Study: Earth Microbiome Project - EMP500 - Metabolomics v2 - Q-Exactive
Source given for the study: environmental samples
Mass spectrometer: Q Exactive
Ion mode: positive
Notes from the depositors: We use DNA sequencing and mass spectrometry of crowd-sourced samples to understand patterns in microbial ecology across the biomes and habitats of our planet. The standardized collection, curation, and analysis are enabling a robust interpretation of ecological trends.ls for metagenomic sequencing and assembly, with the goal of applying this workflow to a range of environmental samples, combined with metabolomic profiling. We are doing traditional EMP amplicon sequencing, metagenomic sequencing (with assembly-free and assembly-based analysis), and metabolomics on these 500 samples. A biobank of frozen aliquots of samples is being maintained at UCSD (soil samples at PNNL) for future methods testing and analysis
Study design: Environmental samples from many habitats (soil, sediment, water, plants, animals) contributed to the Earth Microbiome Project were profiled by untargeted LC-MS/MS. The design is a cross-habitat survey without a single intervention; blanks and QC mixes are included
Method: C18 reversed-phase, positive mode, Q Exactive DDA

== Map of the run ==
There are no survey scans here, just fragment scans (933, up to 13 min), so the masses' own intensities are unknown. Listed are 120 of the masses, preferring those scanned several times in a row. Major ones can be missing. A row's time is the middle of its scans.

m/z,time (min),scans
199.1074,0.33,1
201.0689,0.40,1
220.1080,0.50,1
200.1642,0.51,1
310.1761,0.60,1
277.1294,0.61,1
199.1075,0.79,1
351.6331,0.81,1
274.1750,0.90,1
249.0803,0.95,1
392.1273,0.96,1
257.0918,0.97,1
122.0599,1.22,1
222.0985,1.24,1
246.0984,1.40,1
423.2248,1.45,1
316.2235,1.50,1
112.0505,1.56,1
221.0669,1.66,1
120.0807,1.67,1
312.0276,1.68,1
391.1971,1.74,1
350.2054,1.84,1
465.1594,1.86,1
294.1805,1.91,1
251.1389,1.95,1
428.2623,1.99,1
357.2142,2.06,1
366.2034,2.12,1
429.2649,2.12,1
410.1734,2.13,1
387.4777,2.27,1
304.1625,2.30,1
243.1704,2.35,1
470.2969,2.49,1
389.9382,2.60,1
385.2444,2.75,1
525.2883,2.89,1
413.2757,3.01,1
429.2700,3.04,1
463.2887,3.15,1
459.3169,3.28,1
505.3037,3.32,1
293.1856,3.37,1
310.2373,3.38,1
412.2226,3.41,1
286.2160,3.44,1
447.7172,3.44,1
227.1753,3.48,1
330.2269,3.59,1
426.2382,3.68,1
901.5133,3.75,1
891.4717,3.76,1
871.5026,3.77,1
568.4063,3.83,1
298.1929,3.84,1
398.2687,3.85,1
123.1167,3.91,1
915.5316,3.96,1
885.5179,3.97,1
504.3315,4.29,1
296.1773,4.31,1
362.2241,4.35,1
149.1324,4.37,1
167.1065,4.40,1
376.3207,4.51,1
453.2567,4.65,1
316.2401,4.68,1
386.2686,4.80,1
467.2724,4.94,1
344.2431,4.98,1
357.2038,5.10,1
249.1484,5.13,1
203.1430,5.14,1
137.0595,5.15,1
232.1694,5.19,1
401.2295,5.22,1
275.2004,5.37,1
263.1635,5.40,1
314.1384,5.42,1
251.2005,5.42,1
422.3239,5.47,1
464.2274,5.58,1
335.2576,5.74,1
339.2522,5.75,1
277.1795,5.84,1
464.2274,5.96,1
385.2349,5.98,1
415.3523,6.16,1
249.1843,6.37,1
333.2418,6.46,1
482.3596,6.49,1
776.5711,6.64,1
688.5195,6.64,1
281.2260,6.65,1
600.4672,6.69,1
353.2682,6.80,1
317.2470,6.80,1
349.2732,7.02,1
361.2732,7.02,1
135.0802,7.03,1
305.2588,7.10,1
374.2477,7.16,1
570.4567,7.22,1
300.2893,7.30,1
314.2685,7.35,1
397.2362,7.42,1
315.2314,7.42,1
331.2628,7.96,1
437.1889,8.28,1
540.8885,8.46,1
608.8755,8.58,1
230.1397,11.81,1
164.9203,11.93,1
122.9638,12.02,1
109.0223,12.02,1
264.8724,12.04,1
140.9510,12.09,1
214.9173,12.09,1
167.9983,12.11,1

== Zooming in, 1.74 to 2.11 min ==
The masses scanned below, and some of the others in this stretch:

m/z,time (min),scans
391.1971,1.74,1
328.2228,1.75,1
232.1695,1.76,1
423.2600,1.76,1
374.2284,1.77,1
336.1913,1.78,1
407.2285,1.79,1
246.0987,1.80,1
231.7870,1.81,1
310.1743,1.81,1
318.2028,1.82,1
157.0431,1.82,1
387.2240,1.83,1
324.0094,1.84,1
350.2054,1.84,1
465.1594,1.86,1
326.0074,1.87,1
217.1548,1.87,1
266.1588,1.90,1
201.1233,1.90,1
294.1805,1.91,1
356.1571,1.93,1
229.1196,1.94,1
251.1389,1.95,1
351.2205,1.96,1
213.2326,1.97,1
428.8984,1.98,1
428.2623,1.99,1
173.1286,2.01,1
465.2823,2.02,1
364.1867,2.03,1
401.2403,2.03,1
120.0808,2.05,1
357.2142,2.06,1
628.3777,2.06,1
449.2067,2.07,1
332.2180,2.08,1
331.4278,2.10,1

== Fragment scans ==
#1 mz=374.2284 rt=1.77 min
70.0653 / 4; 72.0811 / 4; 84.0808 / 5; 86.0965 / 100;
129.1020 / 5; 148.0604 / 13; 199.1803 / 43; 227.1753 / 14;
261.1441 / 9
Tentatively Ile-Ile-Glu, CCC(C)C(N)C(=O)NC(C(=O)NC(CCC(=O)O)C(=O)O)C(C)CC or a related isomer (C17H31N3O6, [M+H]+). (p = 0.51).
Fragment ions: 261.1441 C11H21N2O5+ | 227.1753 C12H23N2O2+ | 199.1803 C11H23N2O+ | 148.0604 C5H10NO4+ | 129.1020 C6H13N2O+ | 86.0965 C5H12N+ | 84.0808 C5H10N+ | 70.0653 C4H8N+
Possible structures for C17H31N3O6 [M+H]+ (probability): Ile-Ile-Glu, CCC(C)C(N)C(=O)NC(C(=O)NC(CCC(=O)O)C(=O)O)C(C)CC (0.17) | Leu-Leu-Glu, CC(C)CC(N)C(=O)NC(CC(C)C)C(=O)NC(CCC(=O)O)C(=O)O (0.10) | Ile-Leu-Glu, CCC(C)C(N)C(=O)NC(CC(C)C)C(=O)NC(CCC(=O)O)C(=O)O (0.07) | Leu-Ile-Glu, CCC(C)C(NC(=O)C(N)CC(C)C)C(=O)NC(CCC(=O)O)C(=O)O (0.05) | something else (0.61)

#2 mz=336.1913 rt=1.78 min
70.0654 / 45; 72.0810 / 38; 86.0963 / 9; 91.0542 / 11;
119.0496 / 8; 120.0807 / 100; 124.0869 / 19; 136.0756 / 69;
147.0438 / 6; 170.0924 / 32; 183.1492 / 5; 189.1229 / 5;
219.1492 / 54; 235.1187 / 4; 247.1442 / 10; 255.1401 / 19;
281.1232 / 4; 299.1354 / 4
Likely formula C17H25N3O4 ([M+H]+, ion C17H26N3O4+). (p = 0.99).
Fragment ions: 247.1442 C14H19N2O2+ loss of C3H7NO2 | 219.1492 C13H19N2O+ | 189.1229 C8H17N2O3+ | 183.1492 C10H19N2O+ | 170.0924 C7H12N3O2+ | 147.0438 C9H7O2+ | 136.0756 C8H10NO+ | 124.0869 C6H10N3+ | 120.0807 C8H10N+ | 119.0496 C8H7O+ | 91.0542 C7H7+ | 86.0963 C5H12N+ | 72.0810 C4H10N+ | 70.0654 C4H8N+

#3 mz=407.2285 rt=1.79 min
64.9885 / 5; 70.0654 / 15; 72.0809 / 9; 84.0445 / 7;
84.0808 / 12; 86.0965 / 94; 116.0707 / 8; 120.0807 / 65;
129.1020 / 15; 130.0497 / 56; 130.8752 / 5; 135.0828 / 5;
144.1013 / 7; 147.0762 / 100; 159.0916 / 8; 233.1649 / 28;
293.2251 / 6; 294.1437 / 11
Tentatively Leu-Phe-Gln, CC(C)CC(N)C(=O)NC(Cc1ccccc1)C(=O)NC(CCC(N)=O)C(=O)O or a related isomer (C20H30N4O5, [M+H]+). (p = 0.53). Class: Polypeptides.
Fragment ions: 294.1437 C14H20N3O4+ | 233.1649 C14H21N2O+ | 159.0916 C10H11N2+ | 147.0762 C5H11N2O3+ | 144.1013 C7H14NO2+ | 130.0497 C5H8NO3+ | 129.1020 C6H13N2O+ | 120.0807 C8H10N+ | 116.0707 C5H10NO2+ | 86.0965 C5H12N+ | 84.0808 C5H10N+ | 84.0445 C4H6NO+ | 72.0809 C4H10N+ | 70.0654 C4H8N+
Possible structures for C20H30N4O5 [M+H]+ (probability): Leu-Phe-Gln, CC(C)CC(N)C(=O)NC(Cc1ccccc1)C(=O)NC(CCC(N)=O)C(=O)O (0.21) | Ile-Phe-Gln, CCC(C)C(N)C(=O)NC(Cc1ccccc1)C(=O)NC(CCC(N)=O)C(=O)O (0.18) | something else (0.61)

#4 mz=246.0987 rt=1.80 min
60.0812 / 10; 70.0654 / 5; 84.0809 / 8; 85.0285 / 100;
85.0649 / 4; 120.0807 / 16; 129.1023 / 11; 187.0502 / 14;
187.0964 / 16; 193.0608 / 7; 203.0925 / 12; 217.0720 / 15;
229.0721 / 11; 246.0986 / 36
Precursor loses NH3 to 229.0721, HNCO to 203.0925. Tentative formulas, best first: C11H12N5O2+, score 0.81. The first would be C11H11N5O2 as [M+H]+. If C11H12N5O2+: assigned product ions: 229.0721 C11H9N4O2+, 217.0720 C10H9N4O2+, 203.0925 C10H11N4O+, 187.0502 C10H7N2O2+, 120.0807 C8H10N+, 85.0649 C5H9O+, 85.0285 C4H5O2+, 70.0654 C4H8N+. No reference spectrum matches.

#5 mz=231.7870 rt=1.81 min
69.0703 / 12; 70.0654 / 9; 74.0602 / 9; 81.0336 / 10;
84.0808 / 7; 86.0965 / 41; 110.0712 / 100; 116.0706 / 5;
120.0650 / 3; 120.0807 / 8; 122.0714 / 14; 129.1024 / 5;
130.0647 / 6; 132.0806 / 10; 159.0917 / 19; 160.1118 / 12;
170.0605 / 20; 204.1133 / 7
Formula: undetermined. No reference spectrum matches.

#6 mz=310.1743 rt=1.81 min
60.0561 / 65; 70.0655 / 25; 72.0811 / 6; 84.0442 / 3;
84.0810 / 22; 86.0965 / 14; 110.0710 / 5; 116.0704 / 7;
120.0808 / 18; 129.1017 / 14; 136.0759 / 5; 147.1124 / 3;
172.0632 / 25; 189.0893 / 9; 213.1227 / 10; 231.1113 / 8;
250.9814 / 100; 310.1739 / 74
Fragments with one fitting formula: 129.1017 C6H13N2O+, 120.0808 C8H10N+, 116.0704 C5H10NO2+, 110.0710 C5H8N3+, 86.0965 C5H12N+, 84.0810 C5H10N+, 72.0811 C4H10N+, 70.0655 C4H8N+. Commonly read as 120.0808 (phenylalanine immonium), 84.0810 (lysine or pipecolate immonium), 70.0655 (proline immonium), though other structures fit. Formula: undetermined. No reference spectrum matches.

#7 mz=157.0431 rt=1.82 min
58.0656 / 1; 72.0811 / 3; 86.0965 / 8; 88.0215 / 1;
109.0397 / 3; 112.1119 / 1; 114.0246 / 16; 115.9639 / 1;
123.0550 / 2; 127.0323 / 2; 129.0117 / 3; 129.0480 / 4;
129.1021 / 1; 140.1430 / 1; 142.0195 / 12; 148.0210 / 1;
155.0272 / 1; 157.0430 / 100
Ion formula probably C6H9N2OS+. (p = 0.70).
Fragment ions: 157.0430 C6H9N2OS+ (precursor) | 142.0195 C5H6N2OS+• | 129.0480 C5H9N2S+ loss of CO | 129.0117 C4H5N2OS+ loss of C2H4 | 127.0323 C5H7N2S+ loss of CH2O | 123.0550 C6H7N2O+ loss of H2S | 109.0397 C5H5N2O+ loss of CH4S | 58.0656 C3H8N+ loss of C3HNOS
Possible structures for C6H8N2OS [M+H]+ (probability): 2-methoxy-3-methylsulfanylpyrazine, COc1nccnc1SC (0.06) | 5-methyl-2-methylsulfanyl-1H-imidazole-4-carbaldehyde, CSc1nc(C=O)c(C)[nH]1 (0.04) | 3-methyl-2-methylsulfanylimidazole-4-carbaldehyde, CSc1ncc(C=O)n1C (0.03) | something else (0.87)

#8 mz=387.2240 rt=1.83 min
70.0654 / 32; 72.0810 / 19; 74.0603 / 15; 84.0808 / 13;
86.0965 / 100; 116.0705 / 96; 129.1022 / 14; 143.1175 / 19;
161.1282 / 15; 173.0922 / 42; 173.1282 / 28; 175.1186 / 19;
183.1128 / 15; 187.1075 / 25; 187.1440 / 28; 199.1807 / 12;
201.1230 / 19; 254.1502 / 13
Likely formula C17H30N4O6 ([M+H]+, ion C17H31N4O6+). (p = 0.93). Class: Polypeptides.
Fragment ions: 254.1502 C12H20N3O3+ | 201.1230 C9H17N2O3+ | 199.1807 C11H23N2O+ | 187.1440 C9H19N2O2+ | 187.1075 C8H15N2O3+ | 183.1128 C9H15N2O2+ | 175.1186 C6H15N4O2+ | 173.1282 C8H17N2O2+ | 173.0922 C7H13N2O3+ | 161.1282 C7H17N2O2+ | 143.1175 C7H15N2O+ | 129.1022 C6H13N2O+ | 116.0705 C5H10NO2+ | 86.0965 C5H12N+ | 84.0808 C5H10N+ | 74.0603 C3H8NO+ | 72.0810 C4H10N+ | 70.0654 C4H8N+
Possible structures for C17H30N4O6 [M+H]+ (probability): CCC(C)C(N)C(=O)NC(CO)C(=O)NC(C)C(=O)N1CCCC1C(=O)O (in silico) (0.16) | something else (0.84)

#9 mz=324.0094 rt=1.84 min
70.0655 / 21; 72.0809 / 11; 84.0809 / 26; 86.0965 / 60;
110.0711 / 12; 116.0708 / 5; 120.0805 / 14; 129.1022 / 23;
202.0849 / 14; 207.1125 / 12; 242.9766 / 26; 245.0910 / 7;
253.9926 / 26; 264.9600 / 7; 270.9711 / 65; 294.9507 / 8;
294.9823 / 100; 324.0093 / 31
Likely formula C11H10BrN5O2 ([M+H]+, ion C11H11BrN5O2+). A better scan would help confirm this. (p = 0.80).
Fragment ions: 324.0093 C11H11BrN5O2+ (precursor) | 294.9823 C10H8BrN4O2+ loss of CH3N | 264.9600 C10H6BrN2O2+ loss of CH5N3 | 253.9926 C9H9BrN3O+ loss of C2H2N2O | 242.9766 C8H8BrN2O2+ loss of C3H3N3 | 202.0849 C10H10N4O+• | 120.0805 C8H10N+ | 110.0711 C5H8N3+ | 70.0655 C4H8N+
Possible structures for C11H10BrN5O2 [M+H]+ (probability): 10Z-Hymenialdisine, NC1=NC(=O)C(=C2CCNC(=O)c3[nH]c(Br)cc32)N1 (0.38) | Nc1nc(O)c(C2=CCNC(=O)c3[nH]cc(Br)c32)[nH]1 (0.10) | something else (0.52)

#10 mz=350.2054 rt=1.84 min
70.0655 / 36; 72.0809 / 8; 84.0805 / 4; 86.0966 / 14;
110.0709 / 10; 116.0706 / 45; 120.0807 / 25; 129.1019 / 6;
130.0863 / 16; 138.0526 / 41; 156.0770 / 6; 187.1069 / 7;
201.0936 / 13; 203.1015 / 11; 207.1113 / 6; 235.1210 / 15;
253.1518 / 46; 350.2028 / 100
Likely formula C16H29N3O4 ([M+Na]+, ion C16H29N3NaO4+). (p = 0.87).
Fragment ions: 350.2028 C16H29N3NaO4+ (precursor) | 253.1518 C11H22N2NaO3+ loss of C5H7NO | 203.1015 C8H15N2O4+ | 187.1069 C8H15N2O3+ | 156.0770 C6H10N3O2+ | 138.0526 C5H9NNaO2+ | 130.0863 C6H12NO2+ | 129.1019 C6H13N2O+ | 120.0807 C8H10N+ | 116.0706 C5H10NO2+ | 110.0709 C5H8N3+ | 86.0966 C5H12N+ | 84.0805 C5H10N+ | 72.0809 C4H10N+ | 70.0655 C4H8N+

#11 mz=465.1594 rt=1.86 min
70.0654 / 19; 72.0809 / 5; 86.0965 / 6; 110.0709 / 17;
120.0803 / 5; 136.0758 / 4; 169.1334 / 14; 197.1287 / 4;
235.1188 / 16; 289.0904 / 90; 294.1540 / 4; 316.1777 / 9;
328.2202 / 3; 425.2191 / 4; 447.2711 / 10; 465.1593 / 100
Fragments with one fitting formula: 169.1334 C9H17N2O+, 120.0803 C8H10N+, 110.0709 C5H8N3+, 86.0965 C5H12N+, 72.0809 C4H10N+, 70.0654 C4H8N+. Commonly read as 110.0709 (histidine immonium), 70.0654 (proline immonium), though other structures fit. Formula: undetermined. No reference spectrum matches.

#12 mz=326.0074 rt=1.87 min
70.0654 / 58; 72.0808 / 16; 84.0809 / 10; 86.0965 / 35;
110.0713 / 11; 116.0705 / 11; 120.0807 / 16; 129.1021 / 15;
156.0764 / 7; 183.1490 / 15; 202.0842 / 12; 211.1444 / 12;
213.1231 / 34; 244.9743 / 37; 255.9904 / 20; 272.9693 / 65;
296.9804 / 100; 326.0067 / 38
Fragments with one fitting formula: 120.0807 C8H10N+, 116.0705 C5H10NO2+, 110.0713 C5H8N3+, 86.0965 C5H12N+, 84.0809 C5H10N+, 72.0808 C4H10N+, 70.0654 C4H8N+. Commonly read as 120.0807 (phenylalanine immonium), 86.0965 (leucine or isoleucine immonium), 70.0654 (proline immonium), though other structures fit. Formula: undetermined. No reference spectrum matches.

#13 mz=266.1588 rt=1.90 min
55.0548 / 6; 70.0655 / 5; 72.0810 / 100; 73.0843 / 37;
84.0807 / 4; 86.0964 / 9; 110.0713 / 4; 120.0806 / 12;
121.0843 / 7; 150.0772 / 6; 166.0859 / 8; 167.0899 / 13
Fragments with one fitting formula: 120.0806 C8H10N+, 86.0964 C5H12N+, 72.0810 C4H10N+, 70.0655 C4H8N+. Formula: undetermined. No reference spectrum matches.

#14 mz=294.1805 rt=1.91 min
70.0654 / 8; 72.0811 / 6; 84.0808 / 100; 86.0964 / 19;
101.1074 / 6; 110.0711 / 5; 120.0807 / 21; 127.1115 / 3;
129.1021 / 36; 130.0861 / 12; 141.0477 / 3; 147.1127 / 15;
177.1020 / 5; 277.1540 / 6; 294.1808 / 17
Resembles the [M+H]+ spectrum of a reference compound (NCCCCC(NC(=O)Cc1ccccc1)C(=O)O, m/z 265.1547); the precursor differs by +CH3N. So [M+H]+ of C15H23N3O3. The scaffold is a hypothesis.
Fragment ions: 294.1808 C15H24N3O3+ (precursor) | 277.1540 C15H21N2O3+ loss of NH3 | 147.1127 C6H15N2O2+ | 130.0861 C6H12NO2+ | 129.1021 C6H13N2O+ | 120.0807 C8H10N+ | 101.1074 C5H13N2+ | 84.0808 C5H10N+

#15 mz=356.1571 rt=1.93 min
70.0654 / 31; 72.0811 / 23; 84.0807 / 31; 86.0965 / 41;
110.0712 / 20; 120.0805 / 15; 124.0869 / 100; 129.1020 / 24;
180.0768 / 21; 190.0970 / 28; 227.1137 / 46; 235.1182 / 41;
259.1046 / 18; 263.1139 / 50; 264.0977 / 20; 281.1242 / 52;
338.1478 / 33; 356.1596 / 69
Precursor loses C2H5NO2 to 281.1242, C5H7NO3 to 227.1137. Fragments with one fitting formula: 129.1020 C6H13N2O+, 124.0869 C6H10N3+, 120.0805 C8H10N+, 110.0712 C5H8N3+, 86.0965 C5H12N+, 84.0807 C5H10N+, 72.0811 C4H10N+, 70.0654 C4H8N+. Commonly read as 110.0712 (histidine immonium), 86.0965 (leucine or isoleucine immonium), 84.0807 (lysine or pipecolate immonium), though other structures fit. Tentative formulas, best first: C14H22N5O6+, score 0.33. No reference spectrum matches.

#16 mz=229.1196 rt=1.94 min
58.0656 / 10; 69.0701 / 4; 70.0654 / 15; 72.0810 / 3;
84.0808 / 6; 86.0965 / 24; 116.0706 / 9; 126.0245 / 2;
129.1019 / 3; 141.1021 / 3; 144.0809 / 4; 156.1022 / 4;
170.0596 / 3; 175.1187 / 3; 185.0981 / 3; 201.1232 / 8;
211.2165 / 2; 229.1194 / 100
Fragments with one fitting formula: 156.1022 C8H14NO2+, 141.1021 C7H13N2O+, 129.1019 C6H13N2O+, 116.0706 C5H10NO2+, 86.0965 C5H12N+, 84.0808 C5H10N+, 72.0810 C4H10N+, 70.0654 C4H8N+, 69.0701 C5H9+, 58.0656 C3H8N+. Commonly read as 86.0965 (leucine or isoleucine immonium), 84.0808 (lysine or pipecolate immonium), 70.0654 (proline immonium), though other structures fit. Tentative formulas, best first: C11H13N6+, score 0.09. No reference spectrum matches.

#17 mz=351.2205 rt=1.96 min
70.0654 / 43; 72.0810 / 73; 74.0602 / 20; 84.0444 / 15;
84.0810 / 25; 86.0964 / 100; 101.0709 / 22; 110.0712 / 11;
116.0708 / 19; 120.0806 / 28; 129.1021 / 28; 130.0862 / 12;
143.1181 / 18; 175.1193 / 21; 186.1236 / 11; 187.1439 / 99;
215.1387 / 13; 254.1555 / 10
Fragments with one fitting formula: 143.1181 C7H15N2O+, 130.0862 C6H12NO2+, 129.1021 C6H13N2O+, 120.0806 C8H10N+, 116.0708 C5H10NO2+, 110.0712 C5H8N3+, 101.0709 C4H9N2O+, 86.0964 C5H12N+, 84.0810 C5H10N+, 84.0444 C4H6NO+, 74.0602 C3H8NO+, 72.0810 C4H10N+, 70.0654 C4H8N+. Commonly read as 120.0806 (phenylalanine immonium), 86.0964 (leucine or isoleucine immonium), 84.0810 (lysine or pipecolate immonium), though other structures fit. Formula: undetermined. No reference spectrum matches.

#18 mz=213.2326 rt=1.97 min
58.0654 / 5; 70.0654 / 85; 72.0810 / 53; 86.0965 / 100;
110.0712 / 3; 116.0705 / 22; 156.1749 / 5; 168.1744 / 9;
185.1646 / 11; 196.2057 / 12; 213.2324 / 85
Tentatively CCCCCC=CCCCNCCCN or a related isomer (C13H28N2, [M+H]+). (p = 0.56).
Fragment ions: 213.2324 C13H29N2+ (precursor) | 196.2057 C13H26N+ loss of NH3 | 168.1744 C11H22N+ loss of C2H7N | 156.1749 C10H22N+ loss of C3H7N | 86.0965 C5H12N+ | 72.0810 C4H10N+ | 70.0654 C4H8N+ | 58.0654 C3H8N+

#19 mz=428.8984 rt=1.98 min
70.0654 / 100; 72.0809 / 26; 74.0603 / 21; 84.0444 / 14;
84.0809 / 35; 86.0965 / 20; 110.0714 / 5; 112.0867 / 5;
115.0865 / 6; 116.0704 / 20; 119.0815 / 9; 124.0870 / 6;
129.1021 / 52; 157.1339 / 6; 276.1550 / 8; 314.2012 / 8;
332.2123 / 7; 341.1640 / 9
Fragments with one fitting formula: 157.1339 C8H17N2O+, 129.1021 C6H13N2O+, 124.0870 C6H10N3+, 119.0815 C4H11N2O2+, 116.0704 C5H10NO2+, 115.0865 C5H11N2O+, 112.0867 C5H10N3+, 110.0714 C5H8N3+, 86.0965 C5H12N+, 84.0809 C5H10N+, 84.0444 C4H6NO+, 74.0603 C3H8NO+, 72.0809 C4H10N+, 70.0654 C4H8N+. Commonly read as 86.0965 (leucine or isoleucine immonium), 84.0809 (lysine or pipecolate immonium), 70.0654 (proline immonium), though other structures fit. Formula: undetermined. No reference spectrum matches.

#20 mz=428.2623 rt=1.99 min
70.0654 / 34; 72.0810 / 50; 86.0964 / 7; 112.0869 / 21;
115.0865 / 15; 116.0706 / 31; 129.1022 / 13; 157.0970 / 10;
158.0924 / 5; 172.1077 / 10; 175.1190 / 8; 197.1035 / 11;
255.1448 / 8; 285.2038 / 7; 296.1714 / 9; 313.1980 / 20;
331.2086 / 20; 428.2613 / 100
Likely formula C18H33N7O5 ([M+H]+, ion C18H34N7O5+). (p = 0.80).
Fragment ions: 428.2613 C18H34N7O5+ (precursor) | 331.2086 C13H27N6O4+ loss of C5H7NO | 313.1980 C13H25N6O3+ | 296.1714 C13H22N5O3+ | 285.2038 C12H25N6O2+ | 255.1448 C11H19N4O3+ | 197.1035 C8H13N4O2+ | 175.1190 C6H15N4O2+ | 172.1077 C7H14N3O2+ | 158.0924 C6H12N3O2+ | 157.0970 C7H13N2O2+ | 129.1022 C6H13N2O+ | 116.0706 C5H10NO2+ | 115.0865 C5H11N2O+ | 112.0869 C5H10N3+ | 86.0964 C5H12N+ | 72.0810 C4H10N+ | 70.0654 C4H8N+
Possible structures for C18H33N7O5 [M+H]+ (probability): CC(C)C(N)C(=O)NCC(=O)NC(CCCNC(=N)N)C(=O)N1CCCC1C(=O)O (in silico) (0.10) | something else (0.90)

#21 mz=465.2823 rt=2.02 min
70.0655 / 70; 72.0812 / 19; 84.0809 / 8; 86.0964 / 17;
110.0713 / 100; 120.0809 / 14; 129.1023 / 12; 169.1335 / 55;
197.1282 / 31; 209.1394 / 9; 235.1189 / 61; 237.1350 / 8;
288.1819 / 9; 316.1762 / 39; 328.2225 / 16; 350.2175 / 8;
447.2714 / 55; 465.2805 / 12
Likely formula C22H36N6O5 ([M+H]+, ion C22H37N6O5+). (p = 0.93). Class: Polypeptides.
Fragment ions: 465.2805 C22H37N6O5+ (precursor) | 447.2714 C22H35N6O4+ loss of H2O | 350.2175 C17H28N5O3+ | 328.2225 C16H30N3O4+ | 316.1762 C16H22N5O2+ | 288.1819 C15H22N5O+ | 237.1350 C11H17N4O2+ | 235.1189 C11H15N4O2+ | 209.1394 C10H17N4O+ | 197.1282 C10H17N2O2+ | 169.1335 C9H17N2O+ | 129.1023 C6H13N2O+ | 120.0809 C8H10N+ | 110.0713 C5H8N3+ | 86.0964 C5H12N+ | 84.0809 C5H10N+ | 72.0812 C4H10N+ | 70.0655 C4H8N+

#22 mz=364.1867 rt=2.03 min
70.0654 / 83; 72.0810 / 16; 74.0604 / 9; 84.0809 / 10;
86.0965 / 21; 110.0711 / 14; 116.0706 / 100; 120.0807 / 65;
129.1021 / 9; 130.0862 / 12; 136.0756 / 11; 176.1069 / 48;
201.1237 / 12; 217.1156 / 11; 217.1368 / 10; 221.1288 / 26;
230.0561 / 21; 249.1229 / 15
Tentatively Phe-Thr-Pro, CC(O)C(NC(=O)C(N)Cc1ccccc1)C(=O)N1CCCC1C(=O)O or a related isomer (C18H25N3O5, [M+H]+). (p = 0.61). Class: Carboxylic acids and derivatives.
Fragment ions: 249.1229 C13H17N2O3+ | 221.1288 C12H17N2O2+ | 201.1237 C9H17N2O3+ | 176.1069 C11H14NO+ | 136.0756 C8H10NO+ | 130.0862 C6H12NO2+ | 129.1021 C6H13N2O+ | 120.0807 C8H10N+ | 116.0706 C5H10NO2+ | 110.0711 C5H8N3+ | 86.0965 C5H12N+ | 84.0809 C5H10N+ | 74.0604 C3H8NO+ | 72.0810 C4H10N+ | 70.0654 C4H8N+

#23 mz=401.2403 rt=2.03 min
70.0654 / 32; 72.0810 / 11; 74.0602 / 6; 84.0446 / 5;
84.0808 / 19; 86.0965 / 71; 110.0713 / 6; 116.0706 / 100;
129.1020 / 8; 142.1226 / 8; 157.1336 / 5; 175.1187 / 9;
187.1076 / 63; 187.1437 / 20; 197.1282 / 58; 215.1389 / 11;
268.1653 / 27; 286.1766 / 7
Likely formula C18H32N4O6 ([M+H]+, ion C18H33N4O6+). (p = 0.96). Class: Polypeptides.
Fragment ions: 286.1766 C13H24N3O4+ | 268.1653 C13H22N3O3+ | 215.1389 C10H19N2O3+ | 197.1282 C10H17N2O2+ | 187.1437 C9H19N2O2+ | 187.1076 C8H15N2O3+ | 175.1187 C6H15N4O2+ | 157.1336 C8H17N2O+ | 142.1226 C8H16NO+ | 129.1020 C6H13N2O+ | 116.0706 C5H10NO2+ | 110.0713 C5H8N3+ | 86.0965 C5H12N+ | 84.0808 C5H10N+ | 84.0446 C4H6NO+ | 74.0602 C3H8NO+ | 72.0810 C4H10N+ | 70.0654 C4H8N+
Possible structures for C18H32N4O6 [M+H]+ (probability): CC(C)CC(N)C(=O)NC(C(=O)NC(C)C(=O)N1CCCC1C(=O)O)C(C)O (in silico) (0.13) | CCC(C)C(N)C(=O)NC(C(=O)NC(C)C(=O)N1CCCC1C(=O)O)C(C)O (in silico) (0.06) | something else (0.81)

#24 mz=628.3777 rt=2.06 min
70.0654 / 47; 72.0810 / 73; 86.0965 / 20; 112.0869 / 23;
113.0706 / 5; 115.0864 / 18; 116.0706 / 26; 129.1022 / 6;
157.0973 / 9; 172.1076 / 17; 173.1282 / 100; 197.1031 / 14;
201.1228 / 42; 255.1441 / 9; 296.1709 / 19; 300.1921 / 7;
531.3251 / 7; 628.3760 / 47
Likely formula C27H49N9O8 ([M+H]+, ion C27H50N9O8+). (p = 0.98).
Fragment ions: 628.3760 C27H50N9O8+ (precursor) | 531.3251 C22H43N8O7+ loss of C5H7NO | 201.1228 C9H17N2O3+ | 197.1031 C8H13N4O2+ | 173.1282 C8H17N2O2+ | 172.1076 C7H14N3O2+ | 157.0973 C7H13N2O2+ | 129.1022 C6H13N2O+ | 116.0706 C5H10NO2+ | 115.0864 C5H11N2O+ | 113.0706 C5H9N2O+ | 112.0869 C5H10N3+ | 86.0965 C5H12N+ | 72.0810 C4H10N+ | 70.0654 C4H8N+

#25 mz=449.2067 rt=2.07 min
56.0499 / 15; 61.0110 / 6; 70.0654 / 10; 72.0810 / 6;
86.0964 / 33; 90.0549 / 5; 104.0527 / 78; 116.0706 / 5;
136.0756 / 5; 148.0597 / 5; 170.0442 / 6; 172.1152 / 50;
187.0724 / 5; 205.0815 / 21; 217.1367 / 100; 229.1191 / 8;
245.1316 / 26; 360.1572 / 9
Likely formula C18H32N4O7S ([M+H]+, ion C18H33N4O7S+). (p = 0.99). Class: Polypeptides.
Fragment ions: 360.1572 C15H26N3O5S+ loss of C3H7NO2 | 245.1316 C11H21N2O2S+ | 217.1367 C10H21N2OS+ | 205.0815 C7H13N2O5+ | 172.1152 C9H18NS+ | 170.0442 C7H8NO4+ | 148.0597 C5H10NO4+ | 136.0756 C8H10NO+ | 116.0706 C5H10NO2+ | 104.0527 C4H10NS+ | 90.0549 C3H8NO2+ | 86.0964 C5H12N+ | 72.0810 C4H10N+ | 70.0654 C4H8N+ | 61.0110 C2H5S+ | 56.0499 C3H6N+
Possible structures for C18H32N4O7S [M+H]+ (probability): CSCCC(N)C(=O)NC(CC(C)C)C(=O)NC(CC(=O)O)C(=O)NC(C)C(=O)O (in silico) (0.11) | something else (0.89)

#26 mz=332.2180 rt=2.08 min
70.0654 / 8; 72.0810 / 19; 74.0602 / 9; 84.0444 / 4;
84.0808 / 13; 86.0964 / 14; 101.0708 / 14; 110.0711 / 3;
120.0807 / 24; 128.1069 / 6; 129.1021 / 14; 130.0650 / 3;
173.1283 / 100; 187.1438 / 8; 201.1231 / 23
Likely formula C15H29N3O5 ([M+H]+, ion C15H30N3O5+). (p = 0.96).
Fragment ions: 201.1231 C9H17N2O3+ | 187.1438 C9H19N2O2+ | 173.1283 C8H17N2O2+ | 129.1021 C6H13N2O+ | 128.1069 C7H14NO+ | 120.0807 C8H10N+ | 101.0708 C4H9N2O+ | 86.0964 C5H12N+ | 84.0808 C5H10N+ | 84.0444 C4H6NO+ | 74.0602 C3H8NO+ | 72.0810 C4H10N+ | 70.0654 C4H8N+
Possible structures for C15H29N3O5 [M+H]+ (probability): Thr-Val-Leu, CC(C)CC(NC(=O)C(NC(=O)C(N)C(C)O)C(C)C)C(=O)O (0.20) | Thr-Val-Ile, CCC(C)C(NC(=O)C(NC(=O)C(N)C(C)O)C(C)C)C(=O)O (0.14) | something else (0.66)

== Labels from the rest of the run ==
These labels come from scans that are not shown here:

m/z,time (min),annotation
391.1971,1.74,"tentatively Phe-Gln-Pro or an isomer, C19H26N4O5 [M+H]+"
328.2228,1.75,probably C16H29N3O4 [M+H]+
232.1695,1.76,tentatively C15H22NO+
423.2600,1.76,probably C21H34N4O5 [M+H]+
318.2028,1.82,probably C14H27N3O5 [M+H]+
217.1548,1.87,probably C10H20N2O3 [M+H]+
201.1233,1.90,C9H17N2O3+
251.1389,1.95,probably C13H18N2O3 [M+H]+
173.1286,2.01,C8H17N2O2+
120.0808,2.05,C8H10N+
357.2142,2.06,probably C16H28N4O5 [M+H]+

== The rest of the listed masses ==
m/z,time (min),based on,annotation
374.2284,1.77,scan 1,"tentatively Ile-Ile-Glu or an isomer, C17H31N3O6 [M+H]+"
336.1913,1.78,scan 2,probably C17H25N3O4 [M+H]+
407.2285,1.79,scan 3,"tentatively Leu-Phe-Gln or an isomer, C20H30N4O5 [M+H]+"
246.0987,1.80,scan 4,unlabelled
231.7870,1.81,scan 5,unlabelled
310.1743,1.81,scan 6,unlabelled
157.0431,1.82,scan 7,tentatively C6H9N2OS+
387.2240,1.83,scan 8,probably C17H30N4O6 [M+H]+
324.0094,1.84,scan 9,probably C11H10BrN5O2 [M+H]+
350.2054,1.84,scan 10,probably C16H29N3O4 [M+Na]+
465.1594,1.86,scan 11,unlabelled
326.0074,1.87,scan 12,unlabelled
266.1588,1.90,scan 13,unlabelled
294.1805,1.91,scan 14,probably C15H23N3O3 [M+H]+
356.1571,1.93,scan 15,unlabelled
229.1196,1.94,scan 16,unlabelled
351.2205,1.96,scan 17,unlabelled
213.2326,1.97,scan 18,"tentatively CCCCCC=CCCCNCCCN or an isomer, C13H28N2 [M+H]+"
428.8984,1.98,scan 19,unlabelled
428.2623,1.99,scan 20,probably C18H33N7O5 [M+H]+
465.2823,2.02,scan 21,probably C22H36N6O5 [M+H]+
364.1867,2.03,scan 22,"tentatively Phe-Thr-Pro or an isomer, C18H25N3O5 [M+H]+"
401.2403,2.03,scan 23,probably C18H32N4O6 [M+H]+
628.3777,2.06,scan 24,probably C27H49N9O8 [M+H]+
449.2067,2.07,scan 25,probably C18H32N4O7S [M+H]+
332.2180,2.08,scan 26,probably C15H29N3O5 [M+H]+
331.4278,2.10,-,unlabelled